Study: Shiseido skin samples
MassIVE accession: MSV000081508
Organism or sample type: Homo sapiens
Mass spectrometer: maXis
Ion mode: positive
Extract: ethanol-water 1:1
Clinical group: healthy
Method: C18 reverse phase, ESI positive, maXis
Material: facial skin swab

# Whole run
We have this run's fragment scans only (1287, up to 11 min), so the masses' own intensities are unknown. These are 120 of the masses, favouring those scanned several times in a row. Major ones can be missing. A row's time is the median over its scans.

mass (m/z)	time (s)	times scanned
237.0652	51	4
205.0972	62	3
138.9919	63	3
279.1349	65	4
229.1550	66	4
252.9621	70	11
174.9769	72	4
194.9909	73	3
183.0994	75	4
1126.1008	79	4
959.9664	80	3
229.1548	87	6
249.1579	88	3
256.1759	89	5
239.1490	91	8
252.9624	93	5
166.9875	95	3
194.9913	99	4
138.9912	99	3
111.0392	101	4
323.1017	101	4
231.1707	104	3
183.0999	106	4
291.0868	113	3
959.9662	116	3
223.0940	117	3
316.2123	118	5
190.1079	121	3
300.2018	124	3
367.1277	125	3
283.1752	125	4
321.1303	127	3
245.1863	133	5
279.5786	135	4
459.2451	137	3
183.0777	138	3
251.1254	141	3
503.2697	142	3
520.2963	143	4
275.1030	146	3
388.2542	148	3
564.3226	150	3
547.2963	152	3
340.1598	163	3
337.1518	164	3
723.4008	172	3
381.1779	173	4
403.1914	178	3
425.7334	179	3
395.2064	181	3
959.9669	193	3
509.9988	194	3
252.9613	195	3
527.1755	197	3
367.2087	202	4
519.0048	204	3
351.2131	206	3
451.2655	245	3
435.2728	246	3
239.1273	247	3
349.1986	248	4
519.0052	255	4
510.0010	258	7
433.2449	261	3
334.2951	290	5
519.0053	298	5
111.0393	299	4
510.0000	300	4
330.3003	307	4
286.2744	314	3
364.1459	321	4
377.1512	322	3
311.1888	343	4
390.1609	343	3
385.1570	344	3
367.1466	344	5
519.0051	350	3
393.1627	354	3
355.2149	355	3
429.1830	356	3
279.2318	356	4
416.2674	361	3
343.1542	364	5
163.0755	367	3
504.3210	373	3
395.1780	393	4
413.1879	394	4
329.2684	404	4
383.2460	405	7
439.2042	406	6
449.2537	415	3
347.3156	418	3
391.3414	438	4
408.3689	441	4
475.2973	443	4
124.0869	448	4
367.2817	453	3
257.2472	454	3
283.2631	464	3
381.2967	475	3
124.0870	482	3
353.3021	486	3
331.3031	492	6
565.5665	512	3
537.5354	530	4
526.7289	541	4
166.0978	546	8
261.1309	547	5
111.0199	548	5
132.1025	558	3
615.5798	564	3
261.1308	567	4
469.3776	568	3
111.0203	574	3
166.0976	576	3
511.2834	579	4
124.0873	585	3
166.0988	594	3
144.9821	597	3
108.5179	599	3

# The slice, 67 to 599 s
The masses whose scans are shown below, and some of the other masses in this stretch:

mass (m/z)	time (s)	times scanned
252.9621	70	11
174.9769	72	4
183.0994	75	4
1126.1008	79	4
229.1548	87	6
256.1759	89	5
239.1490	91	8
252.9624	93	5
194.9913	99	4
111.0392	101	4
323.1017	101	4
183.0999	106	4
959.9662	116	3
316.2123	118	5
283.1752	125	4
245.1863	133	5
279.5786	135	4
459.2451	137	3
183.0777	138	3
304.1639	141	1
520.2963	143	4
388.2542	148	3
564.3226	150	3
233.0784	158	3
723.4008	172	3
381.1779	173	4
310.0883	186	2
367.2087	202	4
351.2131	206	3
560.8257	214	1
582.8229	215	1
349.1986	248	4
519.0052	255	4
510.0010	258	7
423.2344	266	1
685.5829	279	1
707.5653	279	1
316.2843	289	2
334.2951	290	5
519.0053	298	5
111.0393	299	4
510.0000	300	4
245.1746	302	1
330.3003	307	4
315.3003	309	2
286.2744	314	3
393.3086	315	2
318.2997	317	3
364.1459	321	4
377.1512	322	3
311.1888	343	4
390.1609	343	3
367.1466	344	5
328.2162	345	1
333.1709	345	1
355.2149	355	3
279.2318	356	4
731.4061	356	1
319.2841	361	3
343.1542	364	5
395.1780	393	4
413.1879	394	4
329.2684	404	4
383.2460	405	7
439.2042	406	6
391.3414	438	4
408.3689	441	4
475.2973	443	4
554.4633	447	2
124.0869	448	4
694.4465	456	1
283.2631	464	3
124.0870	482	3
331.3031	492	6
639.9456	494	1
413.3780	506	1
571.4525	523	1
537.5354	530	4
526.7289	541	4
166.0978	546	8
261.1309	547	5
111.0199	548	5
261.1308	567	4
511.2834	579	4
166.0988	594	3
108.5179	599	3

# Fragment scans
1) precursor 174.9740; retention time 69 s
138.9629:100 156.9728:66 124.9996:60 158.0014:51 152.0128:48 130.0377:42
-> Likely calcium adduct ion: CaC4H7O3S+.

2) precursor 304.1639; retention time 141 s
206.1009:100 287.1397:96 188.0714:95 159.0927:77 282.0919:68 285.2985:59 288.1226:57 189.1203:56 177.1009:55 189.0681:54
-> Best ion formula, uncertain: C16H22N3O3+. This scan alone may not settle the call.

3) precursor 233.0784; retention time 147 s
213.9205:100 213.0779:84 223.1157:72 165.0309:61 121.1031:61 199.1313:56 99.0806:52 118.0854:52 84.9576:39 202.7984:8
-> Small ions: 121.1031 C9H13+, 118.0854 C5H12NO2+.

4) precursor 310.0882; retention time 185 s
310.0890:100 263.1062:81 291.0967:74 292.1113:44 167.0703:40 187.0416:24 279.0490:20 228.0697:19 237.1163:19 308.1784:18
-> Unknown.

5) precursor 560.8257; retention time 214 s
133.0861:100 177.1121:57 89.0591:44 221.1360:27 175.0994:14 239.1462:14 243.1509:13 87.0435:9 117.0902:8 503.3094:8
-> Small ions: 89.0591 C4H9O2+, 87.0435 C4H7O2+.

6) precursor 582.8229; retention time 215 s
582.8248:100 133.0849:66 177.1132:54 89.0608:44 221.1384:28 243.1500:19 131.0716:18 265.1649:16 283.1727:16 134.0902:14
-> Small ions: 89.0608 C4H9O2+.

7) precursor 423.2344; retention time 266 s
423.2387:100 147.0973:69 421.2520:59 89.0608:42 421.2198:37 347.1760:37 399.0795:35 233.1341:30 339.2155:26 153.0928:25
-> Small ions: 89.0608 C4H9O2+.

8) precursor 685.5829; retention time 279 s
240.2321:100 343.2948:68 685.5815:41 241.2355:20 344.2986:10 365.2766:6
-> The ion is C38H77N4O6+.

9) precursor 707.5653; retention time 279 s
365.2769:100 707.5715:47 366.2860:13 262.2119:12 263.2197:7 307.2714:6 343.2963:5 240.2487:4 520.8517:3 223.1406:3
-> [2M+Na]+ of C19H38N2O3; probably Lauramidopropyl betaine, CCCCCCCCCCCC(=O)NCCC[N+](C)(C)CC(=O)[O-] or a near isomer. This ion alone may not settle the call.

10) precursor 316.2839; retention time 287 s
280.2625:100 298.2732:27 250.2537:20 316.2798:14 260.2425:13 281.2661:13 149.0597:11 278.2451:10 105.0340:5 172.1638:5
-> The ion is C18H38NO3+.

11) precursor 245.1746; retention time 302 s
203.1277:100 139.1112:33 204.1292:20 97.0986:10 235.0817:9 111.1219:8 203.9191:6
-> Likely formula C13H24O4 ([M+H]+, ion C13H25O4+).

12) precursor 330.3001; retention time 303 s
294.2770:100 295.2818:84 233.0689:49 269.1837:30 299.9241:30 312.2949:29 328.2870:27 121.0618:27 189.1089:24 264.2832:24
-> Best ion formula, uncertain: C19H40NO3+. Much of the strong signal is not assigned to this ion.

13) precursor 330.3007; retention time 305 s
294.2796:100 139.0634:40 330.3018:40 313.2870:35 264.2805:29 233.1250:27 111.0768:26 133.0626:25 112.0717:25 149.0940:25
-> Best ion formula, uncertain: C19H40NO3+. Much of the strong signal is not assigned to this ion.

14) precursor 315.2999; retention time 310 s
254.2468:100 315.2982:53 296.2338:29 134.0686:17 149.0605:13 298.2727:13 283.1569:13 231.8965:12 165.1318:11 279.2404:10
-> Best ion formula, uncertain: C18H39N2O2+. This scan alone may not settle the call.

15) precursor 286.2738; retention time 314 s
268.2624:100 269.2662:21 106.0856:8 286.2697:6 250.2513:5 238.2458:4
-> Likely formula C17H35NO2 ([M+H]+, ion C17H36NO2+). This scan alone may not settle the call.

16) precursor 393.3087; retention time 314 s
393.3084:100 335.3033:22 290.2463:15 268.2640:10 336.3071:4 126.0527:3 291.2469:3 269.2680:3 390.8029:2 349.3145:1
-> Tentatively Myristamidopropyl betaine, CCCCCCCCCCCCCC(=O)NCCC[N+](C)(C)CC(=O)[O-] or a related isomer (C21H42N2O3, [M+Na]+).

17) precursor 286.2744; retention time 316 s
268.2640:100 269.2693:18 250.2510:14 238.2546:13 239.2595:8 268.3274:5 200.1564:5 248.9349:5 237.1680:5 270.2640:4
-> Tentatively 1-aminoheptadec-3-ene-1,2-diol, CCCCCCCCCCCCCC=CC(O)C(N)O or a related isomer (C17H35NO2, [M+H]+).

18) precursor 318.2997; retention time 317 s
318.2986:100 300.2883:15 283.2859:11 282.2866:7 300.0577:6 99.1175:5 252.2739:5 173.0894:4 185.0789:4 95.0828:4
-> Best ion formula, uncertain: C18H40NO3+.

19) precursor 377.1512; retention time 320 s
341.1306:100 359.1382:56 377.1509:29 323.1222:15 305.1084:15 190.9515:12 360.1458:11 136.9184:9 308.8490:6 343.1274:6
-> Best ion formula, uncertain: C22H21N2O4+. This scan alone may not settle the call.
Possible structures for C22H20N2O4 [M+H]+ (probability):
2,5-bis(4-methylanilino)terephthalic acid, Cc1ccc(Nc2cc(C(=O)O)c(Nc3ccc(C)cc3)cc2C(=O)O)cc1: 24%
2,5-bis(2-methylanilino)terephthalic acid, Cc1ccccc1Nc1cc(C(=O)O)c(Nc2ccccc2C)cc1C(=O)O: 6%
other: 70%

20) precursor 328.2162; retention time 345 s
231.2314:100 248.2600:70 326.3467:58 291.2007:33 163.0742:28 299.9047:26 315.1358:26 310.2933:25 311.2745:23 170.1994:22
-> Best ion formula, uncertain: C14H34NO5S+. This ion alone may not settle the call. Much of the strong signal is not assigned to this ion.

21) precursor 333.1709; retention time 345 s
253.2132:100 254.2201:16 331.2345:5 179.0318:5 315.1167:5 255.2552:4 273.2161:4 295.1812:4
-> Tentatively C12-ae1s (tentative), CCCCCCCCCCCCOCCOS(=O)(=O)O or a related isomer (C14H30O5S, [M+Na]+). This scan alone may not settle the call.

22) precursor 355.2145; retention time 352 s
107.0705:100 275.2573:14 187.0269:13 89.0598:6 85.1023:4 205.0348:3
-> [M+H]+ of C16H34O6S; probably 2-(2-dodecoxyethoxy)ethyl hydrogen sulfate, CCCCCCCCCCCCOCCOCCOS(=O)(=O)O or a near isomer. Class: Organic sulfuric acids and derivatives.

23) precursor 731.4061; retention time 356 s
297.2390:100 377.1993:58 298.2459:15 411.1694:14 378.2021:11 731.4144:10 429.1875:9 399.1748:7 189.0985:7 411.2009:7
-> Comes out with scan 22, and together they fit one molecule, C16H34O6S, as [M+H]+ there and [2M+Na]+ here. That would make the ion C32H68NaO12S2+.

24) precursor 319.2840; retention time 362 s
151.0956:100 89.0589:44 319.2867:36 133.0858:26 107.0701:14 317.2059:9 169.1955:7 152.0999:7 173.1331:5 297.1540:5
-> C18H38O4, [M+H]+: Triethylene Glycol Monododecyl Ether or an isomer (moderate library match). CCCCCCCCCCCCOCCOCCOCCO Chain isomers are possible.

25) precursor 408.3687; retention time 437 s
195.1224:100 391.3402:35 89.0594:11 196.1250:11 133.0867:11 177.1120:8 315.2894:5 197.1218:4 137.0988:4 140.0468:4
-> Likely formula C22H46O5 ([M+NH4]+, ion C22H50NO5+).
Possible structures for C22H46O5 [M+NH4]+ (probability):
2-[2-[2-(2-tetradecoxyethoxy)ethoxy]ethoxy]ethanol, CCCCCCCCCCCCCCOCCOCCOCCOCCO: 50%
other: 50%

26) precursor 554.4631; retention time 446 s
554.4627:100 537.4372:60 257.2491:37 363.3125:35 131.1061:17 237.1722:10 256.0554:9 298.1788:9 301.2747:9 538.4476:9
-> Neutral losses: NH3 to 537.4372.

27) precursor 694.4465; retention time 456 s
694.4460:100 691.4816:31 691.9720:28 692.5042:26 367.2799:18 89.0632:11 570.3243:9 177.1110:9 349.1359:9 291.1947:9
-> Not annotated.

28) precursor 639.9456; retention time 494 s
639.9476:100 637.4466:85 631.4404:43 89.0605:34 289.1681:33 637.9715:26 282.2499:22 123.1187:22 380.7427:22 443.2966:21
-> Small ions: 123.1187 C9H15+, 89.0605 C4H9O2+.

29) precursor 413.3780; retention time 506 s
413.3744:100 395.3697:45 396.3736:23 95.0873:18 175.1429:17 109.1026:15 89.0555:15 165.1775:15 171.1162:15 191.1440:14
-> The ion is C29H49O+.
Possible structures for C29H48O [M+H]+ (probability):
24-Methylenelophenol, C=C(CCC(C)C1CCC2C3=CCC4C(C)C(O)CCC4(C)C3CCC21C)C(C)C: 15%
CC(C)C(C)CCC(C)C1CCC2C3=CC=C4C(C)C(O)CCC4(C)C3CCC21C: 7%
CC(C)CCCC(C)C1CCC2C3=CC=C4CCC(O)CCC4(C)C(CCC21C)C3: 4%
other: 74%

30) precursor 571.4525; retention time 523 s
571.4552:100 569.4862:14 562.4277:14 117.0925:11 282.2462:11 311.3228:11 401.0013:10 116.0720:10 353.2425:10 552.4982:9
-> Small ions: 116.0720 C5H10NO2+.

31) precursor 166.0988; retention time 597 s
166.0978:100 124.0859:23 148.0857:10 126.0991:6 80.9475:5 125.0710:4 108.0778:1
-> Likely formula C8H11N3O ([M+H]+, ion C8H12N3O+).

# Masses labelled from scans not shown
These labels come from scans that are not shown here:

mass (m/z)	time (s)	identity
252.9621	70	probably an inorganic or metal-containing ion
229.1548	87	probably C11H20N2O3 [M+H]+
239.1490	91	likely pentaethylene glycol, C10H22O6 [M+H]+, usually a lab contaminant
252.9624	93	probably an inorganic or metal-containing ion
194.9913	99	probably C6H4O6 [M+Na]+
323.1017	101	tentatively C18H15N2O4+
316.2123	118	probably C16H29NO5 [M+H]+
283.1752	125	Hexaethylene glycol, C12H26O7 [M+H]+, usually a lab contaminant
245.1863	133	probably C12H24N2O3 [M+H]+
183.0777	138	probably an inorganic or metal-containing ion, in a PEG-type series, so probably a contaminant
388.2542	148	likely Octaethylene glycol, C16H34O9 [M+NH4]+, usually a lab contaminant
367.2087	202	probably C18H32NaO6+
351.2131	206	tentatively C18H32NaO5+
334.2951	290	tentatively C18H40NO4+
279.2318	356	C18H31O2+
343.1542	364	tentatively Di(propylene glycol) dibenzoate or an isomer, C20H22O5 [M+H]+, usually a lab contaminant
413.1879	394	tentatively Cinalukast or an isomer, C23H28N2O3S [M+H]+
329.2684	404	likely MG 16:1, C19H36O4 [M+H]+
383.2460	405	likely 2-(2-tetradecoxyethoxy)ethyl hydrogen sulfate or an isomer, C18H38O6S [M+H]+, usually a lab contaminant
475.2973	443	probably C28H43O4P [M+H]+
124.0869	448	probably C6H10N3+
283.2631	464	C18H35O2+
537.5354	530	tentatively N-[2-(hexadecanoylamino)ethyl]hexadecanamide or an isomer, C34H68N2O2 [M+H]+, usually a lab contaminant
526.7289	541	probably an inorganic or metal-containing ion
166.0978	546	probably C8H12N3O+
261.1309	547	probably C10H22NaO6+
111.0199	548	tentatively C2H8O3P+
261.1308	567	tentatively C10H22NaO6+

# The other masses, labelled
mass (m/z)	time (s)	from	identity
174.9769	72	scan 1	probably a calcium adduct ion
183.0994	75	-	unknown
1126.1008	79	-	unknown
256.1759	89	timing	probably [M+NH4]+ of the molecule that gives 239.1490 (likely pentaethylene glycol), usually a lab contaminant
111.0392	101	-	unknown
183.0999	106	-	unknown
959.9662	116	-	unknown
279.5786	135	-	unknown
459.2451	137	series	probably a PEG-type polymer or detergent, one of a series with steps of C2H4O
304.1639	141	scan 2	tentatively C16H22N3O3+
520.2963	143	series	probably a PEG-type polymer or detergent, one of a series with steps of C2H4O
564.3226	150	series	probably a PEG-type polymer or detergent, one of a series with steps of C2H4O
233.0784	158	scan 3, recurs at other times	unknown (perhaps background, or a peak's tail)
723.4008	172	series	probably a PEG-type polymer or detergent, one of a series with steps of C2H4O
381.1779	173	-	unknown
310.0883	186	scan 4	unknown
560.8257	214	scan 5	unknown
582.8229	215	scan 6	unknown
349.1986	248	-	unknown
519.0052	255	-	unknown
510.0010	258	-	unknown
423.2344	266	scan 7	unknown
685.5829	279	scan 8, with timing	probably [2M+H]+ of the molecule that gives 707.5653 (likely Lauramidopropyl betaine or an isomer), usually a lab contaminant
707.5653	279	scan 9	likely Lauramidopropyl betaine or an isomer, C19H38N2O3 [2M+Na]+, usually a lab contaminant
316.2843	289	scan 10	C18H38NO3+
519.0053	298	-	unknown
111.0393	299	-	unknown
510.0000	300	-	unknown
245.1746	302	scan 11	probably C13H24O4 [M+H]+
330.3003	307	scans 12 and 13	tentatively C19H40NO3+ (the spectrum may be mixed)
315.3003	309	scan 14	tentatively C18H39N2O2+
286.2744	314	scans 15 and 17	tentatively 1-aminoheptadec-3-ene-1,2-diol or an isomer, C17H35NO2 [M+H]+
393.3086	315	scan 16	tentatively Myristamidopropyl betaine or an isomer, C21H42N2O3 [M+Na]+, usually a lab contaminant
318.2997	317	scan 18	tentatively C18H40NO3+
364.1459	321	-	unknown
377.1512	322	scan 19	tentatively C22H21N2O4+
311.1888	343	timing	probably [M+H]+ of the molecule that gives 333.1709 (tentatively C12-ae1s (tentative) or an isomer), usually a lab contaminant
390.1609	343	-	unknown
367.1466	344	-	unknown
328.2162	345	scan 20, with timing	probably [M+NH4]+ of the molecule that gives 333.1709 (tentatively C12-ae1s (tentative) or an isomer), usually a lab contaminant
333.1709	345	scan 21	tentatively C12-ae1s (tentative) or an isomer, C14H30O5S [M+Na]+, usually a lab contaminant
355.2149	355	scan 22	likely 2-(2-dodecoxyethoxy)ethyl hydrogen sulfate or an isomer, C16H34O6S [M+H]+, usually a lab contaminant
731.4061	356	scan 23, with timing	probably [2M+Na]+ of the molecule that gives 355.2149 (likely 2-(2-dodecoxyethoxy)ethyl hydrogen sulfate or an isomer), usually a lab contaminant
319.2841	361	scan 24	tentatively Triethylene Glycol Monododecyl Ether or an isomer, C18H38O4 [M+H]+, usually a lab contaminant
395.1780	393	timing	probably [M+H-H2O]+ of the molecule that gives 413.1879 (tentatively Cinalukast or an isomer)
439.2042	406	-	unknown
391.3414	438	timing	probably [M+H]+ of the molecule that gives 408.3689 (C22H46O5)
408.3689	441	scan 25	probably C22H46O5 [M+NH4]+
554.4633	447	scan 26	unknown
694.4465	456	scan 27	unknown
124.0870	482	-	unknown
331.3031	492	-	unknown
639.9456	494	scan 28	unknown
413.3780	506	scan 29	C29H49O+
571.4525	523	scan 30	unknown
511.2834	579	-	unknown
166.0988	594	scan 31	probably C8H11N3O [M+H]+
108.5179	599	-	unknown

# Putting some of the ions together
- At 91 s, 2 masses probably come from one molecule, likely pentaethylene glycol (C10H22O6), usually a lab contaminant: 239.1490 [M+H]+ and 256.1759 [M+NH4]+.
- At 279 s, 2 masses probably come from one molecule, likely Lauramidopropyl betaine or an isomer (C19H38N2O3), usually a lab contaminant: 707.5653 [2M+Na]+ and 685.5829 [2M+H]+.
- At 345 s, 3 masses probably come from one molecule, tentatively C12-ae1s (tentative) or an isomer (C14H30O5S), usually a lab contaminant: 333.1709 [M+Na]+, 311.1888 [M+H]+ and 328.2162 [M+NH4]+.
- At 355 s, 2 masses probably come from one molecule, likely 2-(2-dodecoxyethoxy)ethyl hydrogen sulfate or an isomer (C16H34O6S), usually a lab contaminant: 355.2149 [M+H]+ and 731.4061 [2M+Na]+.
- At 394 s, 2 masses probably come from one molecule, tentatively Cinalukast or an isomer (C23H28N2O3S): 413.1879 [M+H]+ and 395.1780 [M+H-H2O]+.
- At 441 s, 2 masses probably come from one molecule, C22H46O5: 408.3689 [M+NH4]+ and 391.3414 [M+H]+.